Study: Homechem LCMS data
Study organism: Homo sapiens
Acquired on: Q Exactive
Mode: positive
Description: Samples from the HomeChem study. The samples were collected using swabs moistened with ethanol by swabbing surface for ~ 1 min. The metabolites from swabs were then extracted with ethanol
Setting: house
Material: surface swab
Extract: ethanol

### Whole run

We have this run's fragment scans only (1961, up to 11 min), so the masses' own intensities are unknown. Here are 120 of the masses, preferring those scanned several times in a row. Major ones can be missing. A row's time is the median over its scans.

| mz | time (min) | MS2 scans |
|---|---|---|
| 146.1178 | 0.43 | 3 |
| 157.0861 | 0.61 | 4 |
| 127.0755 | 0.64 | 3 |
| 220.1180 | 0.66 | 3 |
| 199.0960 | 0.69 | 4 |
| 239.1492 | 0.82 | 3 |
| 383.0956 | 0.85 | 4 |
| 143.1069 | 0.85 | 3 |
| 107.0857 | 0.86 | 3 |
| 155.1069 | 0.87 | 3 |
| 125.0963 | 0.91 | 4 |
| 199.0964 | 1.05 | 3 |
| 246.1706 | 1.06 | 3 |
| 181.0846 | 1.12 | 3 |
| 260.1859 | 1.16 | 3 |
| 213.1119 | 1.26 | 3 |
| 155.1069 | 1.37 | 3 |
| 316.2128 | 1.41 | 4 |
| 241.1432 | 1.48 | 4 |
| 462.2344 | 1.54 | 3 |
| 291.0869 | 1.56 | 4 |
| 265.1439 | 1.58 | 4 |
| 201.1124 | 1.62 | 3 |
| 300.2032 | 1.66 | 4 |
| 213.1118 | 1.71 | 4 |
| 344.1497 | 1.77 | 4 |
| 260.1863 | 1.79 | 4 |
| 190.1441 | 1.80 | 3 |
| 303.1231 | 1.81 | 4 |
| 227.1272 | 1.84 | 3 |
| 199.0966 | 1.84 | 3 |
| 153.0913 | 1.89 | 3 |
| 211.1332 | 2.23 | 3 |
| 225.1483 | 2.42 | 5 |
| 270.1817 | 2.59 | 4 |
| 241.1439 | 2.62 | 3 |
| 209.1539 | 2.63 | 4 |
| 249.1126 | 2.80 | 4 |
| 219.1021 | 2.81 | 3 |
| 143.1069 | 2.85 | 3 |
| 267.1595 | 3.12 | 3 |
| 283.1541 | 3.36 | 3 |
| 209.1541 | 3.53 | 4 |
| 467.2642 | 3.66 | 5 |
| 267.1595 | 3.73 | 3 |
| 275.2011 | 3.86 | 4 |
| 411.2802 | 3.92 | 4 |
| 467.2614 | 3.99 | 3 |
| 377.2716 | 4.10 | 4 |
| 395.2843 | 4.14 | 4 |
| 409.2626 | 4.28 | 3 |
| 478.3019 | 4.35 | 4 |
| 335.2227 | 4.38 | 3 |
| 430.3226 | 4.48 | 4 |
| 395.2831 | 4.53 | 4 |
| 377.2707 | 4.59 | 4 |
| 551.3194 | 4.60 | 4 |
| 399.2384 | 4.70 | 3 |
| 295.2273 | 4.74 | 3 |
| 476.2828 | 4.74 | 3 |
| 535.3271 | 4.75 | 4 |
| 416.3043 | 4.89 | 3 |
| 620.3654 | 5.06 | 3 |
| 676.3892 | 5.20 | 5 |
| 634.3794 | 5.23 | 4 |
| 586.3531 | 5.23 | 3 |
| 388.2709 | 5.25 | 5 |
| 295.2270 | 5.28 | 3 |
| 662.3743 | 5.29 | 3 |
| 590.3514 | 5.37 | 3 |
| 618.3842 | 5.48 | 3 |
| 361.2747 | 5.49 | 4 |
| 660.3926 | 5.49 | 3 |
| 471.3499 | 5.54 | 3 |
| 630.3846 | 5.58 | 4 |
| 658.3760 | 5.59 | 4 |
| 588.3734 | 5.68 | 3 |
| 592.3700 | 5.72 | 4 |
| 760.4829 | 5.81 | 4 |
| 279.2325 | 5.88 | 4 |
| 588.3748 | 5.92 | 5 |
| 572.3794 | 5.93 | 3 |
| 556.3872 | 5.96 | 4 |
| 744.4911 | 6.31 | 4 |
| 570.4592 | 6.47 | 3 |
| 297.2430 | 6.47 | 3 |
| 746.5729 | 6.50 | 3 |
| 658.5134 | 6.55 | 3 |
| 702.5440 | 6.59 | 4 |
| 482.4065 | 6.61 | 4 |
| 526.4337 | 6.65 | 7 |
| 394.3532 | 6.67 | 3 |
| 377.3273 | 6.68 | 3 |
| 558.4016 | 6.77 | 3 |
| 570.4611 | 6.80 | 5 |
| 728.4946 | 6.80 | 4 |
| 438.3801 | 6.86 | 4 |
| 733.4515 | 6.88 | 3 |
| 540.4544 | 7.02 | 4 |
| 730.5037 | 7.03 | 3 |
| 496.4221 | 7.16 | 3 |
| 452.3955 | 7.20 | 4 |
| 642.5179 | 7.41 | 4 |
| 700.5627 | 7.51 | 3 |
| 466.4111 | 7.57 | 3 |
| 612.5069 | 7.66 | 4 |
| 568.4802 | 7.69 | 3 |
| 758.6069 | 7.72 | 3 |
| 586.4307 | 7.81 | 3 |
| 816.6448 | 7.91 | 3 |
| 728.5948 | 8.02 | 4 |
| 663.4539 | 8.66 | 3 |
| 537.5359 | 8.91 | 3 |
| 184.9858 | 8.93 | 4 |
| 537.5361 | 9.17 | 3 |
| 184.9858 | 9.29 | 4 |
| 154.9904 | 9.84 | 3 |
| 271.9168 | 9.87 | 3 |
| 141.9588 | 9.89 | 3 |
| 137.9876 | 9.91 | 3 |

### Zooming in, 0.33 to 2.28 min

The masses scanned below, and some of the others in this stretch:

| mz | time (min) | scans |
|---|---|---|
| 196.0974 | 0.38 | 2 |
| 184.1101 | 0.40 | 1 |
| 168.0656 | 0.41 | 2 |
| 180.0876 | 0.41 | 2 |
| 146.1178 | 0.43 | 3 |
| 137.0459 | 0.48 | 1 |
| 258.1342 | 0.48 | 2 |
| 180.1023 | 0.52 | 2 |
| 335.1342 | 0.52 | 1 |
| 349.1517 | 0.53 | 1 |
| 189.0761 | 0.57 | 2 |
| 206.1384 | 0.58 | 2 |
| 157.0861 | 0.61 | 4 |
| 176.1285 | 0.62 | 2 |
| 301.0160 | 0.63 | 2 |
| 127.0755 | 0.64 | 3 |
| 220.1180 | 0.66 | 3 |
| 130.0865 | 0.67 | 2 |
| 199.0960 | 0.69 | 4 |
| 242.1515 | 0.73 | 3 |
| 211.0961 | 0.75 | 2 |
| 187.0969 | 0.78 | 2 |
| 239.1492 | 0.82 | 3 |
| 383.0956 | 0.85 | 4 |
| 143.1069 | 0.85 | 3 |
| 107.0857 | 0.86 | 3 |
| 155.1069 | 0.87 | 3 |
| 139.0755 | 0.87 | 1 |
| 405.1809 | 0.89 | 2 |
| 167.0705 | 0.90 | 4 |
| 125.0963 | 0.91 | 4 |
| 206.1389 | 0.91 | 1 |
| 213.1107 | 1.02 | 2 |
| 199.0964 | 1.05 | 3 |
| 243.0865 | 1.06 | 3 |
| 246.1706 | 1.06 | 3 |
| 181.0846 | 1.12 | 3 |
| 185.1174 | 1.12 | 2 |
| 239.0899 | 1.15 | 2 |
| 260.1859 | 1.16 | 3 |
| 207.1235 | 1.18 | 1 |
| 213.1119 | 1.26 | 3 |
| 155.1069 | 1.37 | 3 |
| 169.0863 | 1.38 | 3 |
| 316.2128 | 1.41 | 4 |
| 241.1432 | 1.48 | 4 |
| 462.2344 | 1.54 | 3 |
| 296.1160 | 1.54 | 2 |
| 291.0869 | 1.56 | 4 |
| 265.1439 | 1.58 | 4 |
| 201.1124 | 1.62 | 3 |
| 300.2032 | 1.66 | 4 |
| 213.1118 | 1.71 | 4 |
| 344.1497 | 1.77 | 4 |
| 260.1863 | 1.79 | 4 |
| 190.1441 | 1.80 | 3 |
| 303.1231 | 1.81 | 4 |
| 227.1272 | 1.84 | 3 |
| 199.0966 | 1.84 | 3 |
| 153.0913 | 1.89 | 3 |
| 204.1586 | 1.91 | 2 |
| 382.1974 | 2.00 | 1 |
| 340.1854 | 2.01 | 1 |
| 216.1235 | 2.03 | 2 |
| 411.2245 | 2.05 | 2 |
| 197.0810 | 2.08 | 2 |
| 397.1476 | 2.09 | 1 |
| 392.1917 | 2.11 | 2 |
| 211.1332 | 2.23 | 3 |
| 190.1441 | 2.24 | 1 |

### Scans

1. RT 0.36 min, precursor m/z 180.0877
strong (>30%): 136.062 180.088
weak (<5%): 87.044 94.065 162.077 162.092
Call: Tentative composition C7H10N5O+.
Peak assignments:
- m/z 136.062 C5H6N5+
- m/z 162.077 C7H8N5+
- m/z 180.088 precursor
Candidates for C7H9N5O [M+H]+, with the chance of each:
- 2-(6-aminopurin-9-yl)ethanol, Nc1ncnc2c1ncn2CCO 29%
- 2-(6-imino-7H-purin-1-yl)ethanol, N=c1c2[nH]cnc2ncn1CCO 11%
- other 60%

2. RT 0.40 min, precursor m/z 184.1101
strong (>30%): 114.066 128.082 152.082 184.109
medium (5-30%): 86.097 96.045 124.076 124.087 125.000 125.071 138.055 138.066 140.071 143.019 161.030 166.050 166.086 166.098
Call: Likely formula C8H13N3O2 ([M+H]+, ion C8H14N3O2+).
Peak assignments:
- m/z 86.097 C5H12N+
- m/z 96.045 C5H6NO+
- m/z 114.066 C4H8N3O+
- m/z 124.076 C7H10NO+
- m/z 124.087 C6H10N3+
- m/z 125.071 C6H9N2O+
- m/z 128.082 C5H10N3O+
- m/z 138.055 C7H8NO2+
- m/z 138.066 C6H8N3O+
- m/z 140.071 C7H10NO2+
- m/z 152.082 C7H10N3O+
- m/z 166.098 C8H12N3O+
- m/z 184.109 precursor

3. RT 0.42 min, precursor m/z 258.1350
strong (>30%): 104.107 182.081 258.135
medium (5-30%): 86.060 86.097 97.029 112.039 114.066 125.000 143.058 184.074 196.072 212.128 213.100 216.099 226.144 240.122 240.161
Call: Likely formula C12H19NO5 ([M+H]+, ion C12H20NO5+).
Peak assignments:
- m/z 86.060 C4H8NO+
- m/z 86.097 C5H12N+
- m/z 97.029 C5H5O2+
- m/z 104.107 C5H14NO+
- m/z 112.039 C5H6NO2+
- m/z 182.081 C9H12NO3+
- m/z 196.072 C10H12O4+•
- m/z 212.128 C11H18NO3+
- m/z 213.100 C10H15NO4+•
- m/z 258.135 precursor

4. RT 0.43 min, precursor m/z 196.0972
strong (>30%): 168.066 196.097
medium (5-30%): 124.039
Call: Likely formula C10H14NO3 ([M]+, ion C10H14NO3+).
Peak assignments:
- m/z 124.039 C6H6NO2+
- m/z 168.066 C8H10NO3+
- m/z 196.097 precursor
Candidates for C10H14NO3 [M]+, with the chance of each:
- CCOC(=O)c1ccc[n+](CCO)c1 (in silico) 17%
- CCOC(=O)c1cc[n+](CCO)cc1 (in silico) 4%
- other 79%

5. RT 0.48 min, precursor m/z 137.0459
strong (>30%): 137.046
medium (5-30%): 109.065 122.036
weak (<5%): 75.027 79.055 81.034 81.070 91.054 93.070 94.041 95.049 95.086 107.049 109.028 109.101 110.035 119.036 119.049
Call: Likely formula C5H4N4O ([M+H]+, ion C5H5N4O+).

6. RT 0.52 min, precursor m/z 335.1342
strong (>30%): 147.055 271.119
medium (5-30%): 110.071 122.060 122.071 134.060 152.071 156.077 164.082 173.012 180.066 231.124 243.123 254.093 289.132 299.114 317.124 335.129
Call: Likely formula C15H18N4O5 ([M+H]+, ion C15H19N4O5+). Class: Carboxylic acids and derivatives.
Peak assignments:
- m/z 110.071 C5H8N3+
- m/z 122.060 C7H8NO+
- m/z 122.071 C6H8N3+
- m/z 134.060 C8H8NO+
- m/z 147.055 C8H7N2O+
- m/z 152.071 C8H10NO2+
- m/z 156.077 C6H10N3O2+
- m/z 164.082 C8H10N3O+
- m/z 180.066 C9H10NO3+
- m/z 254.093 C14H12N3O2+
- m/z 271.119 C14H15N4O2+
- m/z 299.114 C15H15N4O3+
- m/z 317.124 C15H17N4O4+
Candidates for C15H18N4O5 [M+H]+, with the chance of each:
- O=Cc1ccc(CO)n1CCC(=O)NC(Cc1cnc[nH]1)C(=O)O (in silico) 12%
- Cc1ncc(CC(=O)NC(Cc2cnc[nH]2)C(=O)O)c(CO)c1O (in silico) 5%
- other 83%

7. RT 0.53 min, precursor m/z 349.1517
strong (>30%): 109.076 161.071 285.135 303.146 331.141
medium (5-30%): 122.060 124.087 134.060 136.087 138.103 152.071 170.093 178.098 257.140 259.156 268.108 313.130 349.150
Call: Likely formula C16H20N4O5 ([M+H]+, ion C16H21N4O5+). This scan alone may not settle the call.
Peak assignments:
- m/z 109.076 C6H9N2+
- m/z 122.060 C7H8NO+
- m/z 124.087 C6H10N3+
- m/z 134.060 C8H8NO+
- m/z 136.087 C7H10N3+
- m/z 138.103 C7H12N3+
- m/z 152.071 C8H10NO2+
- m/z 161.071 C9H9N2O+
- m/z 170.093 C7H12N3O2+
- m/z 178.098 C9H12N3O+
- m/z 257.140 C14H17N4O+
- m/z 259.156 C14H19N4O+
- m/z 268.108 C15H14N3O2+
- m/z 285.135 C15H17N4O2+
- m/z 303.146 C15H19N4O3+
- m/z 313.130 C16H17N4O3+
- m/z 331.141 C16H19N4O4+
- m/z 349.150 precursor

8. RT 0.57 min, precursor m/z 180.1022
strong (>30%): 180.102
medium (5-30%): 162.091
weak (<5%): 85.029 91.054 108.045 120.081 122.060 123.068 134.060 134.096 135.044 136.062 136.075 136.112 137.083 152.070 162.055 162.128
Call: Likely formula C10H13NO2 ([M+H]+, ion C10H14NO2+).
Peak assignments:
- m/z 85.029 C4H5O2+
- m/z 91.054 C7H7+
- m/z 108.045 C6H6NO+
- m/z 120.081 C8H10N+
- m/z 122.060 C7H8NO+
- m/z 134.060 C8H8NO+
- m/z 134.096 C9H12N+
- m/z 135.044 C8H7O2+
- m/z 136.075 C8H10NO+
- m/z 136.112 C9H14N+
- m/z 152.070 C8H10NO2+
- m/z 162.091 C10H12NO+
- m/z 180.102 precursor
Candidates for C10H13NO2 [M+H]+, with the chance of each:
- Maltoxazine, O=C1CCC2=C1N1CCCC1OC2 6%
- CC(O)=C1CC(=O)C2=C1CCCN2 4%
- other 90%

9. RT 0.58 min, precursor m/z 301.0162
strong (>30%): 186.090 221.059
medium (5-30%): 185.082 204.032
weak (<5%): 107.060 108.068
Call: Candidate ion formulas, none certain: C10H10ClN4O3S+, score 0.39. Neutral losses: SO3 to 221.059.

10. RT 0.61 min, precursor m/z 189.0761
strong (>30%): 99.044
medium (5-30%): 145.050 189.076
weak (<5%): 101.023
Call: Tentative composition C8H13O5+.
Peak assignments:
- m/z 99.044 C5H7O2+
- m/z 145.050 C6H9O4+
- m/z 189.076 precursor

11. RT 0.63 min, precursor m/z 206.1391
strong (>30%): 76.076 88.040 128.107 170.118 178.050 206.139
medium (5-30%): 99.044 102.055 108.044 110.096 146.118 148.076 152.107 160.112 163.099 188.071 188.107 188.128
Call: The ion is C9H20NO4+.
Peak assignments:
- m/z 76.076 C3H10NO+
- m/z 88.040 C3H6NO2+
- m/z 99.044 C5H7O2+
- m/z 102.055 C4H8NO2+
- m/z 108.044 C6H6NO+
- m/z 110.096 C7H12N+
- m/z 128.107 C7H14NO+
- m/z 146.118 C7H16NO2+
- m/z 152.107 C9H14NO+
- m/z 170.118 C9H16NO2+
- m/z 188.128 C9H18NO3+
- m/z 206.139 precursor

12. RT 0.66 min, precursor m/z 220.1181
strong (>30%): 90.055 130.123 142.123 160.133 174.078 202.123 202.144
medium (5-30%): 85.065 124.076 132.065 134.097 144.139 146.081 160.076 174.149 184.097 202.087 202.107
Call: [M+H]+ of C9H17NO5; a weak lead is pantothenic acid, CC(C)(CO)C(O)C(=O)NCCC(=O)O or something close to it.
Peak assignments:
- m/z 85.065 C5H9O+
- m/z 90.055 C3H8NO2+
- m/z 124.076 C7H10NO+
- m/z 130.123 C7H16NO+
- m/z 132.065 C5H10NO3+
- m/z 142.123 C8H16NO+
- m/z 146.081 C6H12NO3+
- m/z 184.097 C9H14NO3+
Candidates for C9H17NO5 [M+H]+, with the chance of each:
- pantothenic acid, CC(C)(CO)C(O)C(=O)NCCC(=O)O 48%
- other 52%

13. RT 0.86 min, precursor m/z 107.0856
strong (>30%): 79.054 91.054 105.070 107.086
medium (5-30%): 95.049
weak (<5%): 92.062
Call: The ion is C8H11+.
Peak assignments:
- m/z 79.054 C6H7+
- m/z 91.054 C7H7+
- m/z 107.086 precursor
Candidates for C8H12O [M+H-H2O]+, with the chance of each:
- 2,5-dimethylcyclohexa-2,4-dien-1-ol, CC1=CC=C(C)C(O)C1 7%
- 1,5-dimethylcyclohexa-2,4-dien-1-ol, CC1=CC=CC(C)(O)C1 6%
- 1,4-dimethylcyclohexa-2,4-dien-1-ol, CC1=CCC(C)(O)C=C1 5%
- other 82%

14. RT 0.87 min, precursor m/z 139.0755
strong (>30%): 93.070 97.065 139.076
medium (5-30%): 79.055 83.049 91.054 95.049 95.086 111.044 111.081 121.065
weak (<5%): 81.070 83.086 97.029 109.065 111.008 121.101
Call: The ion is C8H11O2+.
Peak assignments:
- m/z 79.055 C6H7+
- m/z 81.070 C6H9+
- m/z 83.049 C5H7O+
- m/z 83.086 C6H11+
- m/z 91.054 C7H7+
- m/z 93.070 C7H9+
- m/z 95.049 C6H7O+
- m/z 95.086 C7H11+
- m/z 97.029 C5H5O2+
- m/z 97.065 C6H9O+
- m/z 109.065 C7H9O+
- m/z 111.044 C6H7O2+
- m/z 111.081 C7H11O+
- m/z 121.065 C8H9O+
- m/z 139.076 precursor

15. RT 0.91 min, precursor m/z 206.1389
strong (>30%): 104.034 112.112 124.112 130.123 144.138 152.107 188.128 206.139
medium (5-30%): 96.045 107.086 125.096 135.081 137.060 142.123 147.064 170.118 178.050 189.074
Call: Likely formula C9H19NO4 ([M+H]+, ion C9H20NO4+). Class: Carboxylic acids and derivatives.
Peak assignments:
- m/z 96.045 C5H6NO+
- m/z 104.034 C3H6NO3+
- m/z 107.086 C8H11+
- m/z 112.112 C7H14N+
- m/z 124.112 C8H14N+
- m/z 130.123 C7H16NO+
- m/z 142.123 C8H16NO+
- m/z 144.138 C8H18NO+
- m/z 152.107 C9H14NO+
- m/z 170.118 C9H16NO2+
- m/z 188.128 C9H18NO3+
- m/z 206.139 precursor

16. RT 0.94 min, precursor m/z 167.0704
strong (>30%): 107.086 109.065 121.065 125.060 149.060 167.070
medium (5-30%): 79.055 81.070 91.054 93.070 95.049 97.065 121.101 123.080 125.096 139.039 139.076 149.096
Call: The ion is C9H11O3+.
Peak assignments:
- m/z 79.055 C6H7+
- m/z 81.070 C6H9+
- m/z 91.054 C7H7+
- m/z 93.070 C7H9+
- m/z 95.049 C6H7O+
- m/z 97.065 C6H9O+
- m/z 109.065 C7H9O+
- m/z 121.065 C8H9O+
- m/z 125.060 C7H9O2+
- m/z 139.039 C7H7O3+
- m/z 139.076 C8H11O2+
- m/z 149.060 C9H9O2+
- m/z 167.070 precursor

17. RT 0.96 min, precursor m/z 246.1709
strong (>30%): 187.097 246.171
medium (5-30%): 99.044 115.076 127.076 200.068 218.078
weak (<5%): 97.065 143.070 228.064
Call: Tentative composition C12H24NO4+. Class: Organonitrogen compounds.
Peak assignments:
- m/z 97.065 C6H9O+
- m/z 99.044 C5H7O2+
- m/z 115.076 C6H11O2+
- m/z 127.076 C7H11O2+
- m/z 187.097 C9H15O4+
- m/z 246.171 precursor

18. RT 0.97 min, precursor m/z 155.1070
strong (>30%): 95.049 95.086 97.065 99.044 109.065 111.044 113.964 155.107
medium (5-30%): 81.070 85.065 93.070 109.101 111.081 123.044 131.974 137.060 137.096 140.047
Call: Likely formula C9H14O2 ([M+H]+, ion C9H15O2+).
Peak assignments:
- m/z 81.070 C6H9+
- m/z 85.065 C5H9O+
- m/z 93.070 C7H9+
- m/z 95.049 C6H7O+
- m/z 95.086 C7H11+
- m/z 97.065 C6H9O+
- m/z 99.044 C5H7O2+
- m/z 109.065 C7H9O+
- m/z 109.101 C8H13+
- m/z 111.044 C6H7O2+
- m/z 111.081 C7H11O+
- m/z 137.096 C9H13O+
- m/z 155.107 precursor

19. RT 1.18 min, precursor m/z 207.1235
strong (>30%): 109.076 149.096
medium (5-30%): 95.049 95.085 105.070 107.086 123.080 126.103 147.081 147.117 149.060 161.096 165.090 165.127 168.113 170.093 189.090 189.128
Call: Tentative composition C9H19O5+. This scan alone may not settle the call. Much of the strong signal is not assigned to this ion.

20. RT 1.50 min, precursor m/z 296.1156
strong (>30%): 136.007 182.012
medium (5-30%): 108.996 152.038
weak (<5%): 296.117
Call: Likely formula C11H21NO6S ([M+H]+, ion C11H22NO6S+). Class: Carboxylic acids and derivatives.
Peak assignments:
- m/z 108.996 C2H5O3S+
- m/z 136.007 C3H6NO3S+
- m/z 152.038 C4H10NO3S+
- m/z 182.012 C4H8NO5S+
- m/z 296.117 precursor
Candidates for C11H21NO6S [M+H]+, with the chance of each:
- CCCCCC(=O)CC(NCCS(=O)(=O)O)C(=O)O (in silico) 19%
- other 81%

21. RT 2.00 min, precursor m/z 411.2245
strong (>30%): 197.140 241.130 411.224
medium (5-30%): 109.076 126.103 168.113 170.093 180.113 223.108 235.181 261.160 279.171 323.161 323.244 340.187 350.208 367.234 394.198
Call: Likely formula C19H30N4O6 ([M+H]+, ion C19H31N4O6+).
Peak assignments:
- m/z 109.076 C6H9N2+
- m/z 126.103 C6H12N3+
- m/z 168.113 C8H14N3O+
- m/z 170.093 C7H12N3O2+
- m/z 180.113 C9H14N3O+
- m/z 197.140 C9H17N4O+
- m/z 223.108 C11H15N2O3+
- m/z 235.181 C14H23N2O+
- m/z 241.130 C10H17N4O3+
- m/z 261.160 C15H21N2O2+
- m/z 279.171 C15H23N2O3+
- m/z 323.161 C16H23N2O5+
- m/z 323.244 C17H31N4O2+
- m/z 340.187 C16H26N3O5+
- m/z 350.208 C18H28N3O4+
- m/z 367.234 C18H31N4O4+
- m/z 394.198 C19H28N3O6+
- m/z 411.224 precursor

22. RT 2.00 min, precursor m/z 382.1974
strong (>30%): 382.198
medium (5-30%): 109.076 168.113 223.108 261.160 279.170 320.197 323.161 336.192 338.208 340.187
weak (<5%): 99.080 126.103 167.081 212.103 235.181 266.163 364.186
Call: Likely formula C18H27N3O6 ([M+H]+, ion C18H28N3O6+).
Peak assignments:
- m/z 99.080 C6H11O+
- m/z 109.076 C6H9N2+
- m/z 126.103 C6H12N3+
- m/z 167.081 C8H11N2O2+
- m/z 168.113 C8H14N3O+
- m/z 212.103 C9H14N3O3+
- m/z 223.108 C11H15N2O3+
- m/z 235.181 C14H23N2O+
- m/z 261.160 C15H21N2O2+
- m/z 279.170 C15H23N2O3+
- m/z 320.197 C17H26N3O3+
- m/z 323.161 C16H23N2O5+
- m/z 336.192 C17H26N3O4+
- m/z 338.208 C17H28N3O4+
- m/z 340.187 C16H26N3O5+
- m/z 364.186 C18H26N3O5+
- m/z 382.198 precursor

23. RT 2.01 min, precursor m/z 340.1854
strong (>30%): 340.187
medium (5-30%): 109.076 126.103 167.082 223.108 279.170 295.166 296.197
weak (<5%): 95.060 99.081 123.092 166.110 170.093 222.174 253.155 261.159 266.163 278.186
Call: Tentative composition C16H26N3O5+.
Peak assignments:
- m/z 95.060 C5H7N2+
- m/z 99.081 C6H11O+
- m/z 109.076 C6H9N2+
- m/z 126.103 C6H12N3+
- m/z 166.110 C9H14N2O+•
- m/z 167.082 C8H11N2O2+
- m/z 170.093 C7H12N3O2+
- m/z 222.174 C13H22N2O+•
- m/z 223.108 C11H15N2O3+
- m/z 253.155 C13H21N2O3+
- m/z 261.159 C15H21N2O2+
- m/z 266.163 C14H22N2O3+•
- m/z 278.186 C15H24N3O2+
- m/z 279.170 C15H23N2O3+
- m/z 295.166 C15H23N2O4+
- m/z 296.197 C15H26N3O3+
- m/z 340.187 precursor

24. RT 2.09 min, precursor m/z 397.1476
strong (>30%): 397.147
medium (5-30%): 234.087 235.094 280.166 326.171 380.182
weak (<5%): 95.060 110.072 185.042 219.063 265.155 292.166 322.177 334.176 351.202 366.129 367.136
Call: Likely formula C17H26O9 ([M+Na]+, ion C17H26NaO9+). Class: Organooxygen compounds.
Peak assignments:
- m/z 185.042 C6H10NaO5+
- m/z 219.063 C10H12NaO4+
- m/z 234.087 C11H15NaO4+•
- m/z 235.094 C11H16NaO4+
- m/z 367.136 C16H24NaO8+
- m/z 397.147 precursor
Candidates for C17H26O9 [M+Na]+, with the chance of each:
- Dihydrosyringin, COc1cc(CCCO)cc(OC)c1OC1OC(CO)C(O)C(O)C1O 53%
- other 47%

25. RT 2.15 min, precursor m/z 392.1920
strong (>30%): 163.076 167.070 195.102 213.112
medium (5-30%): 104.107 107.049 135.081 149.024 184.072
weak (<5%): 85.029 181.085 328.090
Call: Appears at about the same time as scan 24, and together they fit one molecule, C17H26O9, as [M+Na]+ there and [M+NH4]+ here. So this ion is probably C17H30NO9+.
Peak assignments:
- m/z 85.029 C4H5O2+
- m/z 107.049 C7H7O+
- m/z 149.024 C8H5O3+
- m/z 163.076 C10H11O2+
- m/z 167.070 C9H11O3+
- m/z 195.102 C11H15O3+
- m/z 213.112 C11H17O4+

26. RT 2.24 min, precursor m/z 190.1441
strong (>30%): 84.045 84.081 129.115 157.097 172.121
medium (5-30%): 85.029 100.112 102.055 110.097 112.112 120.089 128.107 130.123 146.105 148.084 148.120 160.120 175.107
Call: Likely formula C9H19NO3 ([M+H]+, ion C9H20NO3+). Class: Carboxylic acids and derivatives. This scan alone may not settle the call.
Peak assignments:
- m/z 84.045 C4H6NO+
- m/z 84.081 C5H10N+
- m/z 85.029 C4H5O2+
- m/z 100.112 C6H14N+
- m/z 102.055 C4H8NO2+
- m/z 110.097 C7H12N+
- m/z 112.112 C7H14N+
- m/z 128.107 C7H14NO+
- m/z 130.123 C7H16NO+
Candidates for C9H19NO3 [M+H]+, with the chance of each:
- CCCCCC(O)C(N)CC(=O)O (in silico) 17%
- CCCCC(O)CC(N)CC(=O)O (in silico) 3%
- other 80%

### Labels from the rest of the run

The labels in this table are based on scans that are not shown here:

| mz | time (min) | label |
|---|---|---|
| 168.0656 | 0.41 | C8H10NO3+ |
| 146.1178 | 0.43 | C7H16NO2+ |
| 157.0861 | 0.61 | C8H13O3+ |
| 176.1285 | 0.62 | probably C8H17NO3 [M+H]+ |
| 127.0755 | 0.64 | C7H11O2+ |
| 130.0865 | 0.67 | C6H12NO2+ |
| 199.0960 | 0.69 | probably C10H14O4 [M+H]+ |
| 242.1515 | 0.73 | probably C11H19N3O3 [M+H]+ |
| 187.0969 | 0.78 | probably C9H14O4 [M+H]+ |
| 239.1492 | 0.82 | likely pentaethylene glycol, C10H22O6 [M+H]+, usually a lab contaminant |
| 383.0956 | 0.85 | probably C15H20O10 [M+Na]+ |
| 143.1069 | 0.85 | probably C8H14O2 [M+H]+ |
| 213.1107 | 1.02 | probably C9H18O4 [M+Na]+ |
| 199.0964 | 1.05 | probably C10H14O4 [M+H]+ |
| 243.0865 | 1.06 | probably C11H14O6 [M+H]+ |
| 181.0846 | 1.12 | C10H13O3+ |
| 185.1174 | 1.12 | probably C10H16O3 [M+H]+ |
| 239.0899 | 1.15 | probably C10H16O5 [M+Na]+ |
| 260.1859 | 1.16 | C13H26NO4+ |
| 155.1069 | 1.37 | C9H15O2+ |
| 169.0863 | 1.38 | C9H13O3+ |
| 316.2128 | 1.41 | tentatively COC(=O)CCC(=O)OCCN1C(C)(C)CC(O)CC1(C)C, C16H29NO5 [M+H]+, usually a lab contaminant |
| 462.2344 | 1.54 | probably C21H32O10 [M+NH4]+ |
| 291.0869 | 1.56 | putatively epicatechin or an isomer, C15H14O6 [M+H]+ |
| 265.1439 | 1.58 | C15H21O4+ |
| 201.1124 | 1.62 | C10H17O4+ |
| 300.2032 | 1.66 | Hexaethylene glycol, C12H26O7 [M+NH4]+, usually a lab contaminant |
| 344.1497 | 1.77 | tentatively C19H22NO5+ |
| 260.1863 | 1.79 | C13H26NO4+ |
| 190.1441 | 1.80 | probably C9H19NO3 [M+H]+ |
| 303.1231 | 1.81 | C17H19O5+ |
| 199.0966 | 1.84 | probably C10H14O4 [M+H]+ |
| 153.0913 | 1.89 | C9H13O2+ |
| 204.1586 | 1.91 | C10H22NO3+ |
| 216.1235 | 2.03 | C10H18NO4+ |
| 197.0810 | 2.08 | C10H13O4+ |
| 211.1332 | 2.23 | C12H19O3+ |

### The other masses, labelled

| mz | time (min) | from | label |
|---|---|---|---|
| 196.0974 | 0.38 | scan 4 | probably C10H14NO3 [M]+ |
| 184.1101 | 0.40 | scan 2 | probably C8H13N3O2 [M+H]+ |
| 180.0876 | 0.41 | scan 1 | tentatively C7H10N5O+ |
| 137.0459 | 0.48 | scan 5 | probably C5H4N4O [M+H]+ |
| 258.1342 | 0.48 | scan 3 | probably C12H19NO5 [M+H]+ |
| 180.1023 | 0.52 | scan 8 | probably C10H13NO2 [M+H]+ |
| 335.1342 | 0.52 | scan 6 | probably C15H18N4O5 [M+H]+ |
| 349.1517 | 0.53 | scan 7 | probably C16H20N4O5 [M+H]+ |
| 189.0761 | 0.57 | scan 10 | tentatively C8H13O5+ |
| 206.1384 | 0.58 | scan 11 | C9H20NO4+ |
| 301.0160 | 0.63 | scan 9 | unassigned |
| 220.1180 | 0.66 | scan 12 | tentatively pantothenic acid or an isomer, C9H17NO5 [M+H]+ |
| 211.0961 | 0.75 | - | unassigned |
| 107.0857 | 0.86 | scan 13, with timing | probably [M+H-2H2O]+ of the molecule that gives 143.1069 (C8H14O2) |
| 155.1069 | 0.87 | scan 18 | probably C9H14O2 [M+H]+ |
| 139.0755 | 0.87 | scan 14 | C8H11O2+ |
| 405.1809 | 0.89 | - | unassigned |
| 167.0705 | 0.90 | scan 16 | C9H11O3+ |
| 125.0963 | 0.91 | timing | probably [M+H-H2O]+ of the molecule that gives 143.1069 (C8H14O2) |
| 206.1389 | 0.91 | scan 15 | probably C9H19NO4 [M+H]+ |
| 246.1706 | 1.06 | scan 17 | tentatively C12H24NO4+ |
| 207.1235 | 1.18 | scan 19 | tentatively C9H19O5+ (the spectrum may be mixed) |
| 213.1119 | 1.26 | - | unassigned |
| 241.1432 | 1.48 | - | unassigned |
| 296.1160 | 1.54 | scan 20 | probably C11H21NO6S [M+H]+ |
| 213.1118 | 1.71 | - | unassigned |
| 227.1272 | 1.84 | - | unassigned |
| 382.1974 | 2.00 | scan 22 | probably C18H27N3O6 [M+H]+ |
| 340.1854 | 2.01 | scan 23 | tentatively C16H26N3O5+ |
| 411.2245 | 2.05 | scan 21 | probably C19H30N4O6 [M+H]+ |
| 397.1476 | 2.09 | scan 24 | probably C17H26O9 [M+Na]+ |
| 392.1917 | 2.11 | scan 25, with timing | probably [M+NH4]+ of the molecule that gives 397.1476 (C17H26O9) |
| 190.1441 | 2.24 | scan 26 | probably C9H19NO3 [M+H]+ |

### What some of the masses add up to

- At 0.85 min, 3 masses probably come from one molecule, C8H14O2: 143.1069 [M+H]+, 125.0963 [M+H-H2O]+ and 107.0857 [M+H-2H2O]+.
- At 2.09 min, 2 masses probably come from one molecule, C17H26O9: 397.1476 [M+Na]+ and 392.1917 [M+NH4]+.